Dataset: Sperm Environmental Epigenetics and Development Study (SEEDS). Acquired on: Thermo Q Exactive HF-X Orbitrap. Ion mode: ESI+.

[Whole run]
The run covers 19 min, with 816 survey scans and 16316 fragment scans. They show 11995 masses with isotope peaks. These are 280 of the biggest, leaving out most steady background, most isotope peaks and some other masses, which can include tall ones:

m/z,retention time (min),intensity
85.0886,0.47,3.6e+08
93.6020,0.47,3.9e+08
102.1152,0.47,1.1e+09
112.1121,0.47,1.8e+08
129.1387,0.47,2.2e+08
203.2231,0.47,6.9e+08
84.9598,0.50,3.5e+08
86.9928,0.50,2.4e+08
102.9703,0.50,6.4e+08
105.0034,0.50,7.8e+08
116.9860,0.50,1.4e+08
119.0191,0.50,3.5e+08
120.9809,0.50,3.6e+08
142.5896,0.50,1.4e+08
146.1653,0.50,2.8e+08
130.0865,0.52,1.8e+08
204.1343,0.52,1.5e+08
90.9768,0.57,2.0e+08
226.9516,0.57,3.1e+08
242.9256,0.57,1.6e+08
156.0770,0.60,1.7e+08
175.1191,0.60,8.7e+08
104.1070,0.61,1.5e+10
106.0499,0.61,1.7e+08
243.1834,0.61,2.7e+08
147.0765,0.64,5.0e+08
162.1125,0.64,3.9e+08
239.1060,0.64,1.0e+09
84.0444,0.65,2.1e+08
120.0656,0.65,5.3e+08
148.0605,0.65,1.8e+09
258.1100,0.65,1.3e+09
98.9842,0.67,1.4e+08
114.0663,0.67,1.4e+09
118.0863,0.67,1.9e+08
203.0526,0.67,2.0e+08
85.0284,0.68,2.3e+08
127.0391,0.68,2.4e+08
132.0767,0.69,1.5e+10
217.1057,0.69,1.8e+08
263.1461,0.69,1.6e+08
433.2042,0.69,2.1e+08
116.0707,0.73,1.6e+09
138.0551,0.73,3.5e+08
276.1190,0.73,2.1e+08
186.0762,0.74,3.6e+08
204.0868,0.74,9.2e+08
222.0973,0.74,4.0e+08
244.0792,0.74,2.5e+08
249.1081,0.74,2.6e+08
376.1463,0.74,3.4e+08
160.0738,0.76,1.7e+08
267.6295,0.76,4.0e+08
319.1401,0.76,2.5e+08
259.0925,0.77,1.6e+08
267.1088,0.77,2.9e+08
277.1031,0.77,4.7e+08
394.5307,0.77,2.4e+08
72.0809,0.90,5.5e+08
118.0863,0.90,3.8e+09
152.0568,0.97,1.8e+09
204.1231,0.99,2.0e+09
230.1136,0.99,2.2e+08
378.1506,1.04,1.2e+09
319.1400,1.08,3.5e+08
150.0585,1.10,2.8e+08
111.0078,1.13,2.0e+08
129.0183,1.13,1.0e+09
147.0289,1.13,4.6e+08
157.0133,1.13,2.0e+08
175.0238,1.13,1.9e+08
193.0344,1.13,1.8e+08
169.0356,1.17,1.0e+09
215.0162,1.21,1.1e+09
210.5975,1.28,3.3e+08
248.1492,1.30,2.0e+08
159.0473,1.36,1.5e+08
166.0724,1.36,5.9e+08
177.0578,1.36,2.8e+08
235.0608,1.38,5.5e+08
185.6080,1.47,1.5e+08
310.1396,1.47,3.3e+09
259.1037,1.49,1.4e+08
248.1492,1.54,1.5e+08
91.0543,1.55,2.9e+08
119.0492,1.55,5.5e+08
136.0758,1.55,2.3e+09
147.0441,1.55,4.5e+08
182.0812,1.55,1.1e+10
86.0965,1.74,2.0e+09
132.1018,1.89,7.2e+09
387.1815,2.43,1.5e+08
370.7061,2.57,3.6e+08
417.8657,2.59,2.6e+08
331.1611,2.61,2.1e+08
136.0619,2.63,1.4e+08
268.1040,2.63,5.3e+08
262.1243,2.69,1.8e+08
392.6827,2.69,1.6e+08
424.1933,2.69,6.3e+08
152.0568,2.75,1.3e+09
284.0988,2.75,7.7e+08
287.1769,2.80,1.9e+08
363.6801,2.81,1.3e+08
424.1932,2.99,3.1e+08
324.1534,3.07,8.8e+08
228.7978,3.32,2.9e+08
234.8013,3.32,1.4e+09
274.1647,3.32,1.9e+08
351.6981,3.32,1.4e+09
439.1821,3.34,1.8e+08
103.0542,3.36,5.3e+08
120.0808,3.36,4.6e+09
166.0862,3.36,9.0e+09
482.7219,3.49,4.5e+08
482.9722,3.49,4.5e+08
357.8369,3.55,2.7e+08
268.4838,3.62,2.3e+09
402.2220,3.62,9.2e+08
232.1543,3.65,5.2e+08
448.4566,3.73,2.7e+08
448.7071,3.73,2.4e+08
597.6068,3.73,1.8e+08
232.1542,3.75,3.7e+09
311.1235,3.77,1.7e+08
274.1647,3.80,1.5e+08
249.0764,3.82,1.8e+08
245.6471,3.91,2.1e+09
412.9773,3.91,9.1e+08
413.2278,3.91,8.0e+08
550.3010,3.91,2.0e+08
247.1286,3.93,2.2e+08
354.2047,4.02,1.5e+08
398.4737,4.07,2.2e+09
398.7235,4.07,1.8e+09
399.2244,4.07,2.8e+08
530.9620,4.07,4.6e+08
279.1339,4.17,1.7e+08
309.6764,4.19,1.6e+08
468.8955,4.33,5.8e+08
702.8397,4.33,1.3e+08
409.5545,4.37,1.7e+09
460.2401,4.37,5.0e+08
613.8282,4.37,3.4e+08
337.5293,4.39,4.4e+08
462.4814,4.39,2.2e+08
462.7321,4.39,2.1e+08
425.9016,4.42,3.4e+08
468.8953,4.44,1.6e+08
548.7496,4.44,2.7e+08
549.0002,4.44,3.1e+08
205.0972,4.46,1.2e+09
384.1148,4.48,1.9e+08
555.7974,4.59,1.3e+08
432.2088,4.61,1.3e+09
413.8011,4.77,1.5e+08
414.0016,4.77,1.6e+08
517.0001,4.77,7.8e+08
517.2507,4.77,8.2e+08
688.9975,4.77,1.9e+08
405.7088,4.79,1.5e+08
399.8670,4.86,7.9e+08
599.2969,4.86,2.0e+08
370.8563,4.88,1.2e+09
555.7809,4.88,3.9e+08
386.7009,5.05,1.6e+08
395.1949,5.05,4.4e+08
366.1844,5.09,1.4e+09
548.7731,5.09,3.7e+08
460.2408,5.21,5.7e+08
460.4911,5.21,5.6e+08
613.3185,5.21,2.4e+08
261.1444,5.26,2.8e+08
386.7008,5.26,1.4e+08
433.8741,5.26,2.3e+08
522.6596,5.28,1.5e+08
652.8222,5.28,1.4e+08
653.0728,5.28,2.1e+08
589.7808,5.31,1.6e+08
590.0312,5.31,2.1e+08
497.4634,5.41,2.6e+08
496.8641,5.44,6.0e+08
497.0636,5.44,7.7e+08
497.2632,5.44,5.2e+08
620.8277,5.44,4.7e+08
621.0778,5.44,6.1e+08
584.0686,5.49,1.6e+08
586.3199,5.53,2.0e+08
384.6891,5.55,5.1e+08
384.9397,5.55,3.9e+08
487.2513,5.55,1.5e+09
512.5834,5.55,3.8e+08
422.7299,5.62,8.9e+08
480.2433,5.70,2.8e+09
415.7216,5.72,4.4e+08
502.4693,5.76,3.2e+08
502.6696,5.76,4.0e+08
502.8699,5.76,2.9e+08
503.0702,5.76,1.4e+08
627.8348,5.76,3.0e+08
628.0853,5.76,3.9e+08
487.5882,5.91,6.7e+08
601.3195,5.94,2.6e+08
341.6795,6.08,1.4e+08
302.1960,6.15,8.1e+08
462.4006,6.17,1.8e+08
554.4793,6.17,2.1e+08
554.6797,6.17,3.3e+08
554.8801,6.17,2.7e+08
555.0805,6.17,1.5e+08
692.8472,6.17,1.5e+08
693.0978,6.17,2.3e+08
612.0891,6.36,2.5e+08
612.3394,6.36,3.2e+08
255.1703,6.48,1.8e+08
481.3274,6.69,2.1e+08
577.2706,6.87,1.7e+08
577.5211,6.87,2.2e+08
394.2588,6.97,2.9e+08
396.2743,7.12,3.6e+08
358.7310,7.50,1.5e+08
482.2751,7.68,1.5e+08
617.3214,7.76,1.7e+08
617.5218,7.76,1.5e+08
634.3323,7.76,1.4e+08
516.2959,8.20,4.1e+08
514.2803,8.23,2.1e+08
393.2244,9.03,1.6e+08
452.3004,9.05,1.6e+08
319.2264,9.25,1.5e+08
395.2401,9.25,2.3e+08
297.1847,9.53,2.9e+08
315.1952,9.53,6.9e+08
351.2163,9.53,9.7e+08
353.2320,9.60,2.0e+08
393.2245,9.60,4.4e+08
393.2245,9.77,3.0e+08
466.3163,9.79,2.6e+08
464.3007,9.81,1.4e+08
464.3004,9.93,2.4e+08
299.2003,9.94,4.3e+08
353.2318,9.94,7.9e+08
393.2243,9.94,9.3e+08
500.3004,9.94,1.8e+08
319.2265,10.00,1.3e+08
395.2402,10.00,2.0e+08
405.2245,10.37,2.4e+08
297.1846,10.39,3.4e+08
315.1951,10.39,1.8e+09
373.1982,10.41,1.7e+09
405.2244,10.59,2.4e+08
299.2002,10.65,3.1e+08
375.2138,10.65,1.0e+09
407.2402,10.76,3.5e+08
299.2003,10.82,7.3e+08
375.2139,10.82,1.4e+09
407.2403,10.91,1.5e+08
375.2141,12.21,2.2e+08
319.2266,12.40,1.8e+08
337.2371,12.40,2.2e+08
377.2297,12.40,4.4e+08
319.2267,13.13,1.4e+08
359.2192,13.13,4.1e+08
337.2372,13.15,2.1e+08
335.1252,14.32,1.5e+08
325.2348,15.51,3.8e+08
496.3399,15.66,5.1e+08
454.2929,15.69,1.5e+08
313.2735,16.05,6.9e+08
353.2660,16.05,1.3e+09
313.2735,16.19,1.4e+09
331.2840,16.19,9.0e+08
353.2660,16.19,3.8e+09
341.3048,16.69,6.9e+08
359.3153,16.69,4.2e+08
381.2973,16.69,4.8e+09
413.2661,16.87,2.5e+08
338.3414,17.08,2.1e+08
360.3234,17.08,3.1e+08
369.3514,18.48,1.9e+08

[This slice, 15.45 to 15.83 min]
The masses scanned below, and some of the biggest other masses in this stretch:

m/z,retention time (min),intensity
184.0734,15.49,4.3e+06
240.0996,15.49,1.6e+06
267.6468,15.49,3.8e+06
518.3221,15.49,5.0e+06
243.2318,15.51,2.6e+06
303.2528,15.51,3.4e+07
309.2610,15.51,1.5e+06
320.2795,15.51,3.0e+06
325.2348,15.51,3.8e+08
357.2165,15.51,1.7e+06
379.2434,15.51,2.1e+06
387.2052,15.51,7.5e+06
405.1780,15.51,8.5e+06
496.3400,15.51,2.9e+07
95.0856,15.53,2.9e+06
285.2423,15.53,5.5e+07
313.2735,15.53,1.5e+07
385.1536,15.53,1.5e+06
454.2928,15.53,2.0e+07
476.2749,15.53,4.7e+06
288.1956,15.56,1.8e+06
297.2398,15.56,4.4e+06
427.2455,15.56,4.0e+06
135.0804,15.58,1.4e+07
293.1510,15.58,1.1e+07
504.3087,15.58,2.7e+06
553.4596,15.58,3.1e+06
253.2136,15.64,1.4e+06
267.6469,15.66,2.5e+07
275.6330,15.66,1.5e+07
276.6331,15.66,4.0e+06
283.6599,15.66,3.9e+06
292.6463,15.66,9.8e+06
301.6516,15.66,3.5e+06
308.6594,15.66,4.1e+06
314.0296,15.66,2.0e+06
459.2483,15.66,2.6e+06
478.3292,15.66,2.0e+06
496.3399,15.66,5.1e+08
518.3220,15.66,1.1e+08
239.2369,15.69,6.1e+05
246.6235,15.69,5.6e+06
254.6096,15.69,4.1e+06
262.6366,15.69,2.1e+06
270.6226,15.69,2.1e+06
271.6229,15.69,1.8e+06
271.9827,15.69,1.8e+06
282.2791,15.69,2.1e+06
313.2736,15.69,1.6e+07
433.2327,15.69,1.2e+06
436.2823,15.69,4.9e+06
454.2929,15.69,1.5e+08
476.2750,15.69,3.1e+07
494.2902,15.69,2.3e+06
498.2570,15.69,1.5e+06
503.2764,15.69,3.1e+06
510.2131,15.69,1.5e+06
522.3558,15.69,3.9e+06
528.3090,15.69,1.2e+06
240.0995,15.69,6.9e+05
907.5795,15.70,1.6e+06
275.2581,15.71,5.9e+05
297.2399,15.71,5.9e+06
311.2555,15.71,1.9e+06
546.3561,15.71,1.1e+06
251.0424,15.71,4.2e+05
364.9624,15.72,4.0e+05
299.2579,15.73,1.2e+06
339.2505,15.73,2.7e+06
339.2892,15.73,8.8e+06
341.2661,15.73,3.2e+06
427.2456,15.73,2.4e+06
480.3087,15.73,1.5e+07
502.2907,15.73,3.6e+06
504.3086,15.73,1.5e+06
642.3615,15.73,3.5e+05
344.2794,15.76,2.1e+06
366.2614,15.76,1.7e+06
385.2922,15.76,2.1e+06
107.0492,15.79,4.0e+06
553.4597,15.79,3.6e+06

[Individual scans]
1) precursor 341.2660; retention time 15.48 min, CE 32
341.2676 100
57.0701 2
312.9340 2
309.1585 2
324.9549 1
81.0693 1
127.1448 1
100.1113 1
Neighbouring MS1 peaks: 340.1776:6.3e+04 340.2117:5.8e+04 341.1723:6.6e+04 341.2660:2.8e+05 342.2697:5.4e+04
Ion formula probably C18H38NaO4+. Possibly formed in the source.

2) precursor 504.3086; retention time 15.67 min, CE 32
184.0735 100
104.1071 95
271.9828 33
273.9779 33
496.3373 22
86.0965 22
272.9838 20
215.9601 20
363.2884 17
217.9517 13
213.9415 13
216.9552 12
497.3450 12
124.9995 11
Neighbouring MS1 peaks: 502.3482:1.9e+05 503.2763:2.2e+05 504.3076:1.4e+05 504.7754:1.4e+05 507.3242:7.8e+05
Ion formula probably C25H47NO7P+. (p = 0.51).
Annotated peaks: 86.0965 = C5H12N+ | 104.1071 = C5H14NO+ | 124.9995 = C2H6O4P+ | 184.0735 = C5H15NO4P+ | 363.2884 = C23H39O3+

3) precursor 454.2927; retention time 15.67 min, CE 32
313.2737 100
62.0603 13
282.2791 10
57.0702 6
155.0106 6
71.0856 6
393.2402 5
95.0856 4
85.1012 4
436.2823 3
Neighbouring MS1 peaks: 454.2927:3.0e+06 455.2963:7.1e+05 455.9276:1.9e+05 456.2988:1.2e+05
lysophosphatidylethanolamine; LPE 16:0; C21H44NO7P; [M+H]+.
Annotated peaks: 57.0702 = C4H9+ | 62.0603 = C2H8NO+ | 71.0856 = C5H11+ | 155.0106 = C3H8O5P+ | 282.2791 = C18H36NO+ | 313.2737 = C19H37O3+ | 393.2402 = C19H38O6P+ loss of C2H7NO

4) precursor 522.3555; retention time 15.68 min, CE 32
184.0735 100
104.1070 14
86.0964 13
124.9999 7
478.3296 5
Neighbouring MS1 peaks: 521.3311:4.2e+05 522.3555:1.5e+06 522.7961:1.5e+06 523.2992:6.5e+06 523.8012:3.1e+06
Ion formula C26H53NO7P+; adduct and structure open. (p = 1.00). Likely class: Glycerophospholipids.
Annotated peaks: 86.0964 = C5H12N+ | 104.1070 = C5H14NO+ | 124.9999 = C2H6O4P+ | 184.0735 = C5H15NO4P+ | 478.3296 = C24H49NO6P+ loss of C2H4O

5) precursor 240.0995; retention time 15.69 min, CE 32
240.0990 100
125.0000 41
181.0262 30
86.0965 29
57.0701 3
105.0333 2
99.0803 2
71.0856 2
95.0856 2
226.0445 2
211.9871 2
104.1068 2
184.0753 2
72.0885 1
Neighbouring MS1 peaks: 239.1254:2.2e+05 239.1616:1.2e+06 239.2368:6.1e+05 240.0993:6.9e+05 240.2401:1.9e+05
Ion formula C8H19NO5P+; adduct and structure open. Possibly formed in the source. (p = 1.00).
Annotated peaks: 57.0701 = C4H9+ | 71.0856 = C5H11+ | 86.0965 = C5H12N+ | 95.0856 = C7H11+ | 99.0803 = C6H11O+ | 104.1068 = C5H14NO+ | 105.0333 = C7H5O+ | 125.0000 = C2H6O4P+ | 181.0262 = C5H10O5P+ loss of C3H9N | 240.0990 = C8H19NO5P+ precursor

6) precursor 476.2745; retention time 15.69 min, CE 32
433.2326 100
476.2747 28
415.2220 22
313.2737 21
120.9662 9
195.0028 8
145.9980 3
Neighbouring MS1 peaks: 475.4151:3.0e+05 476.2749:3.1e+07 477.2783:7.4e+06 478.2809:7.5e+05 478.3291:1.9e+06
Comes out with scan 3, and together they fit one molecule, C21H44NO7P, as [M+H]+ there and [M+Na]+ here. Lipid LPE 16:0 (C21H44NO7P, [M+Na]+), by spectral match. The spectrum gives chain length, not branching or attachment site.
Annotated peaks: 145.9980 = C2H6NNaO3P+ | 195.0028 = C3H9NaO6P+ | 313.2737 = C19H37O3+ | 415.2220 = C19H37NaO6P+ loss of C2H7NO | 433.2326 = C19H39NaO7P+ loss of C2H5N | 476.2747 = C21H44NNaO7P+ precursor

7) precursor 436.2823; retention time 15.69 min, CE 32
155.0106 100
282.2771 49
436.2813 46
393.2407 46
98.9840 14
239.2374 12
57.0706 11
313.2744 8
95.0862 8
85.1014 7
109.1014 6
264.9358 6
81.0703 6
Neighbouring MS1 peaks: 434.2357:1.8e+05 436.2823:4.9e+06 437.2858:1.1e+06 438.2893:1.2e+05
Elutes with scan 3, and the two masses fit one molecule, C21H44NO7P, as [M+H]+ there and [M+H-H2O]+ here. Probably LPE 16:0, C21H44NO7P, as [M+H-H2O]+. (p = 0.73).
Annotated peaks: 57.0706 = C4H9+ | 81.0703 = C6H9+ | 85.1014 = C6H13+ | 95.0862 = C7H11+ | 98.9840 = H4O4P+ | 109.1014 = C8H13+ | 155.0106 = C3H8O5P+ | 239.2374 = C16H31O+ | 313.2744 = C19H37O3+ | 393.2407 = C19H38O6P+ loss of C2H5N | 436.2813 = C21H43NO6P+ precursor

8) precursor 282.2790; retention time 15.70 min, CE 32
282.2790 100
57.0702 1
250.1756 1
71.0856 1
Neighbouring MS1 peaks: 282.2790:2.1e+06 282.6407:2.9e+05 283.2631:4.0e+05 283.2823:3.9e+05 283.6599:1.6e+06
Ion formula probably C18H36NO+. (p = 0.82).
Annotated peaks: 57.0702 = C4H9+ | 71.0856 = C5H11+ | 282.2790 = C18H36NO+ precursor

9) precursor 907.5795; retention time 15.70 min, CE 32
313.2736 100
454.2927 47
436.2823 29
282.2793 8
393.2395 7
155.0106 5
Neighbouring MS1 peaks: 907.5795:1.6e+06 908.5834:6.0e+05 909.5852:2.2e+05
Ion formula C42H89N2O14P2+; adduct and structure open. (p = 0.99).
Annotated peaks: 155.0106 = C3H8O5P+ | 282.2793 = C18H36NO+ | 313.2736 = C19H37O3+ | 436.2823 = C21H43NO6P+ | 454.2927 = C21H45NO7P+

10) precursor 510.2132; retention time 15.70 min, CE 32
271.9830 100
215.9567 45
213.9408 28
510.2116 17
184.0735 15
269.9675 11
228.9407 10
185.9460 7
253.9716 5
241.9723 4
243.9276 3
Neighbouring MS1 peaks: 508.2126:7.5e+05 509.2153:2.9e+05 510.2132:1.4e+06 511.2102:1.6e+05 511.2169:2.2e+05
Ranked ion formulas (unconfirmed): C20H38N3O8P2+ 0.42; C20H36N3O10S+ 0.40.

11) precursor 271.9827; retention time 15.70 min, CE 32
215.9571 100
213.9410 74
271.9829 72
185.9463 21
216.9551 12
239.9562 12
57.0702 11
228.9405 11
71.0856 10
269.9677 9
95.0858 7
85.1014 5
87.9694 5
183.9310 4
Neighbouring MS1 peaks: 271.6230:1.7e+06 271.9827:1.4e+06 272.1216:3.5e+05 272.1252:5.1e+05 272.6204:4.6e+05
Reads as inorganic or metal-containing ion. (p = 0.80) The spectrum may be mixed.

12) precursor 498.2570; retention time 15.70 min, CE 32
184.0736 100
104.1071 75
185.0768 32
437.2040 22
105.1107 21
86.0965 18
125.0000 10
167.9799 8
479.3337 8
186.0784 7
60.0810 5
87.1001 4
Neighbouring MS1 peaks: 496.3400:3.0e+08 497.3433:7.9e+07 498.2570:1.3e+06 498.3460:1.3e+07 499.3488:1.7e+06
Appears at about the same time as scan 3, and together they fit one molecule, C21H44NO7P, as [M+H]+ there and [M+2Na-H]+ here. Without that clue: By mass alone: 104.1071 C5H14NO+, 86.0965 C5H12N+. Possible markers: 104.1071 (choline). The spectrum may be mixed.

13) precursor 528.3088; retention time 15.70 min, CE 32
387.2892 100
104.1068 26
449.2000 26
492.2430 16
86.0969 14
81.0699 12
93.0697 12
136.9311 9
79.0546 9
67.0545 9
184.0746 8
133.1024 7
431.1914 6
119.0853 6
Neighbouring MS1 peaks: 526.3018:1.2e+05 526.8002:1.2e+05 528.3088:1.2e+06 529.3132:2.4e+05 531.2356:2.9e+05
Ion formula C27H47NO7P+; adduct and structure open. (p = 0.99).
Annotated peaks: 67.0545 = C5H7+ | 79.0546 = C6H7+ | 81.0699 = C6H9+ | 86.0969 = C5H12N+ | 93.0697 = C7H9+ | 104.1068 = C5H14NO+ | 119.0853 = C9H11+ | 387.2892 = C25H39O3+

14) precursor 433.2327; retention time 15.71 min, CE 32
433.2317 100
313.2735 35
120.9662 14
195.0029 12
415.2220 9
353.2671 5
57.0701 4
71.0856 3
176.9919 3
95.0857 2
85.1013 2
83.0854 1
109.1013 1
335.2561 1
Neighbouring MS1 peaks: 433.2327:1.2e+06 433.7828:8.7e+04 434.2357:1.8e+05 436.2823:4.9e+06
Ion formula C19H39NaO7P+; adduct and structure open.

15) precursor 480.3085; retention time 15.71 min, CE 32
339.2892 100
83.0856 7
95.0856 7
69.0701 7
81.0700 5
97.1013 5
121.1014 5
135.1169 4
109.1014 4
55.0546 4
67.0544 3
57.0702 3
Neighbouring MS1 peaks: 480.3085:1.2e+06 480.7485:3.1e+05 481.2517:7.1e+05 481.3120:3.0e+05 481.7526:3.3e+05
LPE 18:1, C23H46NO7P, [M+H]+; lysophosphatidylethanolamine by its class-specific fragments.
Annotated peaks: 69.0701 = C5H9+ | 81.0700 = C6H9+ | 83.0856 = C6H11+ | 95.0856 = C7H11+ | 97.1013 = C7H13+ | 121.1014 = C9H13+ | 135.1169 = C10H15+ | 339.2892 = C21H39O3+

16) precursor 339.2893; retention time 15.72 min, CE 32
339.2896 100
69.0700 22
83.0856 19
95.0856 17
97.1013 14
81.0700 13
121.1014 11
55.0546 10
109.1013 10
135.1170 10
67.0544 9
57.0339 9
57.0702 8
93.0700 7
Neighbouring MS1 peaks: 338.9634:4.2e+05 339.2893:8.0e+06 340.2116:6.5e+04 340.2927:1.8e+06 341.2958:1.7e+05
Ion formula C21H39O3+; adduct and structure open. (p = 1.00).
Annotated peaks: 55.0546 = C4H7+ | 57.0339 = C3H5O+ | 57.0702 = C4H9+ | 67.0544 = C5H7+ | 69.0700 = C5H9+ | 81.0700 = C6H9+ | 83.0856 = C6H11+ | 93.0700 = C7H9+ | 95.0856 = C7H11+ | 97.1013 = C7H13+ | 109.1013 = C8H13+ | 121.1014 = C9H13+ | 135.1170 = C10H15+ | 339.2896 = C21H39O3+ precursor

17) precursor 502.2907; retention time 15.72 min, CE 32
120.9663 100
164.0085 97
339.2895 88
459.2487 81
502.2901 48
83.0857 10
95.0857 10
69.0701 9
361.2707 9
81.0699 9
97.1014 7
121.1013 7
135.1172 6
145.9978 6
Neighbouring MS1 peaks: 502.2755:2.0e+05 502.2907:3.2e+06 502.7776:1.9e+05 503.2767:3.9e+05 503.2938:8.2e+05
Elutes with scan 15, and the two masses fit one molecule, C23H46NO7P, as [M+H]+ there and [M+Na]+ here. The ion is then C23H46NNaO7P+.
Annotated peaks: 69.0701 = C5H9+ | 81.0699 = C6H9+ | 83.0857 = C6H11+ | 95.0857 = C7H11+ | 97.1014 = C7H13+ | 121.1013 = C9H13+ | 135.1172 = C10H15+ | 145.9978 = C2H6NNaO3P+ | 164.0085 = C2H8NNaO4P+ | 339.2895 = C21H39O3+ | 361.2707 = C21H38NaO3+ | 459.2487 = C21H41NaO7P+ loss of C2H5N | 502.2901 = C23H46NNaO7P+ precursor

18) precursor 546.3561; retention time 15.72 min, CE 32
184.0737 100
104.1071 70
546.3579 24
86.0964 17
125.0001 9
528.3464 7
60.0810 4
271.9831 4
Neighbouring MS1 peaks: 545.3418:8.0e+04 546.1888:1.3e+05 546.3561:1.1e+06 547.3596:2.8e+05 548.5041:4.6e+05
LPC 20:3, C28H52NO7P, [M+H]+; lysophosphatidylcholine by its class-specific fragments.
Annotated peaks: 60.0810 = C3H10N+ | 86.0964 = C5H12N+ | 104.1071 = C5H14NO+ | 125.0001 = C2H6O4P+ | 184.0737 = C5H15NO4P+ | 528.3464 = C28H51NO6P+ loss of H2O | 546.3579 = C28H53NO7P+ precursor

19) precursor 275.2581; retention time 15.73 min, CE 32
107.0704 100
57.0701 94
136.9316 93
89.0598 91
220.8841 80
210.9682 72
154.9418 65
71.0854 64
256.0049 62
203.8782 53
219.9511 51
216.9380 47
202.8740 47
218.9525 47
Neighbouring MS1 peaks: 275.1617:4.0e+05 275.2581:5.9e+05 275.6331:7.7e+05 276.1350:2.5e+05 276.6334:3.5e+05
Ion formula probably C16H35O3+. The spectrum may be mixed.

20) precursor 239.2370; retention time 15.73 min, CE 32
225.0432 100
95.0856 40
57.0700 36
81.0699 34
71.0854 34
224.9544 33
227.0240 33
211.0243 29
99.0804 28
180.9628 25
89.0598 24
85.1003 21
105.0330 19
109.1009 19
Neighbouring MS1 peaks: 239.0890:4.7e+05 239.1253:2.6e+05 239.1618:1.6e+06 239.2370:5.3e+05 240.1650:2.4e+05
Ion formula C16H31O+; adduct and structure open. This scan alone may not settle the call. The spectrum may be mixed.

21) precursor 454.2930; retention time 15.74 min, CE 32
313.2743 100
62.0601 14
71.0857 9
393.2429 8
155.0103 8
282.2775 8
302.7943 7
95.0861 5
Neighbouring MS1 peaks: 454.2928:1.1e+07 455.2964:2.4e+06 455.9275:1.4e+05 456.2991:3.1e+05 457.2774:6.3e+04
Fragments are those of a lysophosphatidylethanolamine. Mass fits LPE 16:0, C21H44NO7P, as [M+H]+.
Annotated peaks: 62.0601 = C2H8NO+ | 71.0857 = C5H11+ | 95.0861 = C7H11+ | 155.0103 = C3H8O5P+ | 313.2743 = C19H37O3+

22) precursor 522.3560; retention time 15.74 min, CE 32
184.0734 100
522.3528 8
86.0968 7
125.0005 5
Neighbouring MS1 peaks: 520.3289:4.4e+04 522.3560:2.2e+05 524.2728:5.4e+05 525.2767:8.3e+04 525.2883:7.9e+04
Level 3: LPC 18:1 | C26H52NO7P | [M+H]+. The chain is known only by its carbons and double bonds.
Annotated peaks: 86.0968 = C5H12N+ | 125.0005 = C2H6O4P+ | 184.0734 = C5H15NO4P+ | 522.3528 = C26H53NO7P+ precursor

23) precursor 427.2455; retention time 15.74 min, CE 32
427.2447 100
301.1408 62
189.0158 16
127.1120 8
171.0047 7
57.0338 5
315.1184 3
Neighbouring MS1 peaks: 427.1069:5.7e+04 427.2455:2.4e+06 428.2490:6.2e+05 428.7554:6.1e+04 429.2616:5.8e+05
C24H36NaO5+; most likely C24H36O5 as [M+Na]+. No structure assigned. (p = 0.87). Likely class: Benzene and substituted derivatives.
Annotated peaks: 57.0338 = C3H5O+ | 127.1120 = C8H15O+ | 189.0158 = C8H6NaO4+ | 301.1408 = C16H22NaO4+ | 427.2447 = C24H36NaO5+ precursor
Ranked candidates for C24H36O5 [M+Na]+: 2-O-octanoyl 1-O-octyl benzene-1,2-dicarboxylate, CCCCCCCCOC(=O)c1ccccc1C(=O)OC(=O)CCCCCCC, p=11% | CCCCC(CC)COC(=O)c1ccccc1C(=O)OCC(CC)CCC(C)=O (in silico), p=6% | none of these, p=83%

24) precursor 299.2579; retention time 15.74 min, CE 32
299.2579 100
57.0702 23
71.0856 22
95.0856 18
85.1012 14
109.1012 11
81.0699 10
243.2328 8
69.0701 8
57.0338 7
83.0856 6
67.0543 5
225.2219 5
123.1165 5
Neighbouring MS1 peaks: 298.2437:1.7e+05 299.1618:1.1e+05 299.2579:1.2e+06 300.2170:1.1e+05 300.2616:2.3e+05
Ion formula C18H35O3+; adduct and structure open. (p = 1.00).
Annotated peaks: 57.0338 = C3H5O+ | 57.0702 = C4H9+ | 67.0543 = C5H7+ | 69.0701 = C5H9+ | 71.0856 = C5H11+ | 81.0699 = C6H9+ | 83.0856 = C6H11+ | 85.1012 = C6H13+ | 95.0856 = C7H11+ | 109.1012 = C8H13+ | 123.1165 = C9H15+ | 225.2219 = C15H29O+ loss of C3H6O2 | 243.2328 = C15H31O2+ loss of C3H4O | 299.2579 = C18H35O3+ precursor

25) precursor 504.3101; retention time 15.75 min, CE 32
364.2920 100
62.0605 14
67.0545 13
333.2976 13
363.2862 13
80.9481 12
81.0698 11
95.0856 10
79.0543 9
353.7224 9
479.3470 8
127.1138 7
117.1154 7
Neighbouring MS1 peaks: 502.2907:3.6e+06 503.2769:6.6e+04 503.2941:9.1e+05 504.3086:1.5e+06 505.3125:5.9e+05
Ion formula C25H47NO7P+; adduct and structure open. This scan alone may not settle the call.

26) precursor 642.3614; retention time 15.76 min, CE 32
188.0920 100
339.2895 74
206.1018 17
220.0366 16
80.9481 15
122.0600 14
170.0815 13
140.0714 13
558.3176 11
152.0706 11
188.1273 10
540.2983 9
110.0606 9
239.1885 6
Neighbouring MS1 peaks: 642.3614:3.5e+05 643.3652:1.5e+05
By mass alone: 170.0815 C8H12NO3+, 152.0706 C8H10NO2+, 122.0600 C7H8NO+, 110.0606 C6H8NO+.

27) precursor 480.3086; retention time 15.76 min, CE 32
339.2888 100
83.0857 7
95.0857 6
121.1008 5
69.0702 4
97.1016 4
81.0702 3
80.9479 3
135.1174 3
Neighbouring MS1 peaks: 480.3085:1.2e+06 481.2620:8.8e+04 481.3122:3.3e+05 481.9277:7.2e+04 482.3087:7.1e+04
[M+H]+ of LPE 18:1, C23H46NO7P (rule-based lipid annotation). Double-bond position and branching are not determined.
Annotated peaks: 83.0857 = C6H11+ | 95.0857 = C7H11+ | 121.1008 = C9H13+ | 339.2888 = C21H39O3+

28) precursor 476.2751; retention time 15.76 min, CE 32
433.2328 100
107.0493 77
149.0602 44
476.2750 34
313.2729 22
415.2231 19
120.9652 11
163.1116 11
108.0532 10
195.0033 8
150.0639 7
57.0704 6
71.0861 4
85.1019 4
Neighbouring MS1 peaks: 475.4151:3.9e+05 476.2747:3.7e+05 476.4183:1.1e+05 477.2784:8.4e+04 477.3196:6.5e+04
Appears at about the same time as scan 3, and together they fit one molecule, C21H44NO7P, as [M+H]+ there and [M+Na]+ here. Probably LPE 16:0, C21H44NO7P, as [M+Na]+. (p = 0.73).
Annotated peaks: 57.0704 = C4H9+ | 71.0861 = C5H11+ | 85.1019 = C6H13+ | 107.0493 = C7H7O+ | 149.0602 = C9H9O2+ | 163.1116 = C11H15O+ | 195.0033 = C3H9NaO6P+ | 313.2729 = C19H37O3+ | 415.2231 = C19H37NaO6P+ loss of C2H7NO | 433.2328 = C19H39NaO7P+ loss of C2H5N | 476.2750 = C21H44NNaO7P+ precursor

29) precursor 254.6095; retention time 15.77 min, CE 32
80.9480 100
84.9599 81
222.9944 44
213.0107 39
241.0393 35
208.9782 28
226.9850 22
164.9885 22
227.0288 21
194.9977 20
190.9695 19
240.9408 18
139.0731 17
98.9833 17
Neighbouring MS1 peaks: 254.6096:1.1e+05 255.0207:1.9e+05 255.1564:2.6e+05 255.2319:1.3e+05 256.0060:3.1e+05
No annotation. The spectrum may be mixed.

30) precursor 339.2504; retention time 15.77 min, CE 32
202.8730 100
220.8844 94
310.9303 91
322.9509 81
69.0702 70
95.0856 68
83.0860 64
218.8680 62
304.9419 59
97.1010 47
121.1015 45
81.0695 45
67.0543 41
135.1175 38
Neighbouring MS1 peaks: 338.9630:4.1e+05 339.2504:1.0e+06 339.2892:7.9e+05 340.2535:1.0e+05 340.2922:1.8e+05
Ion formula probably C18H36NaO4+. This ion alone may not settle the call. The spectrum may be mixed.

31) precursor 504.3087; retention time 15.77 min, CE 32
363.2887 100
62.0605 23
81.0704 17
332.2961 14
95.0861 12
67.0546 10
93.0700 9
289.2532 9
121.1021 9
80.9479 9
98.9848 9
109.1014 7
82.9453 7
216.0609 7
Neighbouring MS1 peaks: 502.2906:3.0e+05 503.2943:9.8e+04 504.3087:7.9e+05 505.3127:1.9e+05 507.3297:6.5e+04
Lipid: LPE 20:3 (C25H46NO7P, [M+H]+).
Annotated peaks: 62.0605 = C2H8NO+ | 67.0546 = C5H7+ | 81.0704 = C6H9+ | 93.0700 = C7H9+ | 95.0861 = C7H11+ | 98.9848 = H4O4P+ | 109.1014 = C8H13+ | 121.1021 = C9H13+ | 289.2532 = C20H33O+ | 332.2961 = C22H38NO+ | 363.2887 = C23H39O3+

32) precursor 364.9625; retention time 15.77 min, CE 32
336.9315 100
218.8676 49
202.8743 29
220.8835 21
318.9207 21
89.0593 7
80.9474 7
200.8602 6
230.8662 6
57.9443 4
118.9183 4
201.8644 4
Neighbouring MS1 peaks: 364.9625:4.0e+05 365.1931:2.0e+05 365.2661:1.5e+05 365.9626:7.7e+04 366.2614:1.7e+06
Reads as inorganic or metal-containing ion. (p = 0.80) The spectrum may be mixed.

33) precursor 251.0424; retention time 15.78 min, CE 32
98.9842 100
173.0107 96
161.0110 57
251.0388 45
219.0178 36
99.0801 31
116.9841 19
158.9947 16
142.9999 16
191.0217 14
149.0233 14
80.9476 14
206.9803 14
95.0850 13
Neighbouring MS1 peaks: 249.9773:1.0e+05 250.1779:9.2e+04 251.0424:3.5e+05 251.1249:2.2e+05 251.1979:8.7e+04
Reads as metal adduct ion. (p = 0.53) The spectrum may be mixed.

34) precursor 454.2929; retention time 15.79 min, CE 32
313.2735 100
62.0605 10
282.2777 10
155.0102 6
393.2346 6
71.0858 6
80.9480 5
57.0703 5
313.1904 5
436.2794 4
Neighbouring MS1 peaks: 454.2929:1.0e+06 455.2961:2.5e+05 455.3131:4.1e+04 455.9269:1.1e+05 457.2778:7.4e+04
[M+H]+ of LPE 16:0, C21H44NO7P (rule-based lipid annotation). The spectrum gives chain length, not branching or attachment site.
Annotated peaks: 57.0703 = C4H9+ | 62.0605 = C2H8NO+ | 71.0858 = C5H11+ | 155.0102 = C3H8O5P+ | 313.2735 = C19H37O3+

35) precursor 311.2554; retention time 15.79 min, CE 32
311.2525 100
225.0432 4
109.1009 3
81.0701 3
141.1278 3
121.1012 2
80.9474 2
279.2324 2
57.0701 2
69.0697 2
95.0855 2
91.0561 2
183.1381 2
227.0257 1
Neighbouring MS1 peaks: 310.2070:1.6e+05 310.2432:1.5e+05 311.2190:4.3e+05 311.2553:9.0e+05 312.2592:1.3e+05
By mass alone: 109.1009 C8H13+, 95.0855 C7H11+, 81.0701 C6H9+, 69.0697 C5H9+, 57.0701 C4H9+.

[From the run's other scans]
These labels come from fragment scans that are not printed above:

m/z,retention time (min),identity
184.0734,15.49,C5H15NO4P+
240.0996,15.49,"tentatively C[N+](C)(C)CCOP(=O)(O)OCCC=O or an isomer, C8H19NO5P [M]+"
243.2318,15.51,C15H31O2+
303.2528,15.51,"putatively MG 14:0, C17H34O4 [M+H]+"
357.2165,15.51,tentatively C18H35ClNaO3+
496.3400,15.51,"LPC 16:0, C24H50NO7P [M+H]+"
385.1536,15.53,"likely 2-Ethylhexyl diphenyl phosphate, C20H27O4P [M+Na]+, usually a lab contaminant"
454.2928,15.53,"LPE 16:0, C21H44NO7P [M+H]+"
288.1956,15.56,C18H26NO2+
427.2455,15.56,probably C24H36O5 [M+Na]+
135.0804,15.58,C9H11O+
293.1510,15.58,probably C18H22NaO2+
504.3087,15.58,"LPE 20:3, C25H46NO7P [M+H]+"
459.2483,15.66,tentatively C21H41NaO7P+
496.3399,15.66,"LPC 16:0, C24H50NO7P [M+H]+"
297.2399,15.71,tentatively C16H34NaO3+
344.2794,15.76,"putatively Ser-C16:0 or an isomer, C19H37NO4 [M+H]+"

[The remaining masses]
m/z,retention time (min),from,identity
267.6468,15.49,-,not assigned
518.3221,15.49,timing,probably [M+Na]+ of the molecule that gives 496.3400 (LPC 16:0)
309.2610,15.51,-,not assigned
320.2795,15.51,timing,probably [M+NH4]+ of the molecule that gives 303.2528 (putatively MG 14:0)
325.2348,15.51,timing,probably [M+Na]+ of the molecule that gives 303.2528 (putatively MG 14:0)
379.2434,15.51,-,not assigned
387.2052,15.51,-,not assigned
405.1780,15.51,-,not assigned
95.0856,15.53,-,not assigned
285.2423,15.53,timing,probably [M+H-H2O]+ of the molecule that gives 303.2528 (putatively MG 14:0)
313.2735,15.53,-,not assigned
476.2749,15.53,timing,probably [M+Na]+ of the molecule that gives 454.2928 (LPE 16:0)
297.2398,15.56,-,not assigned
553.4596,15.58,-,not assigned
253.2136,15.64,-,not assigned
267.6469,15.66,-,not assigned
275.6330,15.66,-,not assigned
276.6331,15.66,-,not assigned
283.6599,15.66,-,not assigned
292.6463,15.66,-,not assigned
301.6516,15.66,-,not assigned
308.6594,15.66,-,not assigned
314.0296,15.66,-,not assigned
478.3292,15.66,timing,probably [M+H-H2O]+ of the molecule that gives 496.3399 (LPC 16:0)
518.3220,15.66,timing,probably [M+Na]+ of the molecule that gives 496.3399 (LPC 16:0)
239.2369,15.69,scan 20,probably C16H31O+ (the spectrum may be mixed)
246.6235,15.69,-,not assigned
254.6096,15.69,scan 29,not assigned
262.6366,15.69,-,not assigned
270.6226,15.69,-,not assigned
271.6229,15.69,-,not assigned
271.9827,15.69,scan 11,probably an inorganic or metal-containing ion
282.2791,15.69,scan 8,tentatively C18H36NO+
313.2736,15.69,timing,probably an in-source fragment of the molecule that gives 454.2929 (LPE 16:0)
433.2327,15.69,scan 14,probably C19H39NaO7P+
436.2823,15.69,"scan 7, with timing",probably [M+H-H2O]+ of the molecule that gives 454.2929 (LPE 16:0)
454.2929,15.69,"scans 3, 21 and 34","LPE 16:0, C21H44NO7P [M+H]+"
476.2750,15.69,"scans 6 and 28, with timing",probably [M+Na]+ of the molecule that gives 454.2929 (LPE 16:0)
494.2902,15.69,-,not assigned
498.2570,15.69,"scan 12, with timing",probably [M+2Na-H]+ of the molecule that gives 454.2929 (LPE 16:0)
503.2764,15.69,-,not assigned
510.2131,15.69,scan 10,not assigned
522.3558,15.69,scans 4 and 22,"LPC 18:1, C26H52NO7P [M+H]+"
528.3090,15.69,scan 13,C27H47NO7P+
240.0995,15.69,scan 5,C8H19NO5P+
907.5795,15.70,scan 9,C42H89N2O14P2+
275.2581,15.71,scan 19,tentatively C16H35O3+ (the spectrum may be mixed)
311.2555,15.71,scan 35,not assigned
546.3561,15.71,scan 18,"LPC 20:3, C28H52NO7P [M+H]+"
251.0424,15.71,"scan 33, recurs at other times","probably a metal adduct ion (perhaps background, or a peak's tail)"
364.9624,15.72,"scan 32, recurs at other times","probably an inorganic or metal-containing ion (perhaps background, or a peak's tail)"
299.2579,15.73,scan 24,C18H35O3+
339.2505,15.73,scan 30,tentatively C18H36NaO4+ (the spectrum may be mixed)
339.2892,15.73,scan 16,C21H39O3+
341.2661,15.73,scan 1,tentatively C18H38NaO4+
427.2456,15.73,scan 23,probably C24H36O5 [M+Na]+
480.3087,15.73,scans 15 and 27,"LPE 18:1, C23H46NO7P [M+H]+"
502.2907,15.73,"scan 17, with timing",probably [M+Na]+ of the molecule that gives 480.3087 (LPE 18:1)
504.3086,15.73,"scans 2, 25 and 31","LPE 20:3, C25H46NO7P [M+H]+"
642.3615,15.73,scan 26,not assigned
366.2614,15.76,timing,probably [M+Na]+ of the molecule that gives 344.2794 (putatively Ser-C16:0 or an isomer)
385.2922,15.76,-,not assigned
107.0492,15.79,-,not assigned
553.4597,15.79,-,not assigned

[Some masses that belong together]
- At 15.51 min, 4 masses probably come from one molecule, putatively MG 14:0 (C17H34O4): 303.2528 [M+H]+, 325.2348 [M+Na]+, 320.2795 [M+NH4]+ and 285.2423 [M+H-H2O]+.
- At 15.51 min, 2 masses probably come from one molecule, LPC 16:0 (C24H50NO7P): 496.3400 [M+H]+ and 518.3221 [M+Na]+.
- At 15.53 min, 2 masses probably come from one molecule, LPE 16:0 (C21H44NO7P): 454.2928 [M+H]+ and 476.2749 [M+Na]+.
- At 15.66 min, 3 masses probably come from one molecule, LPC 16:0 (C24H50NO7P): 496.3399 [M+H]+, 518.3220 [M+Na]+ and 478.3292 [M+H-H2O]+.
- At 15.69 min, 5 masses probably come from one molecule, LPE 16:0 (C21H44NO7P): 454.2929 [M+H]+, 476.2750 [M+Na]+, 436.2823 [M+H-H2O]+, 498.2570 [M+2Na-H]+ and 313.2736 fragment.
- At 15.73 min, 2 masses probably come from one molecule, LPE 18:1 (C23H46NO7P): 480.3087 [M+H]+ and 502.2907 [M+Na]+.
- At 15.76 min, 2 masses probably come from one molecule, putatively Ser-C16:0 or an isomer (C19H37NO4): 344.2794 [M+H]+ and 366.2614 [M+Na]+.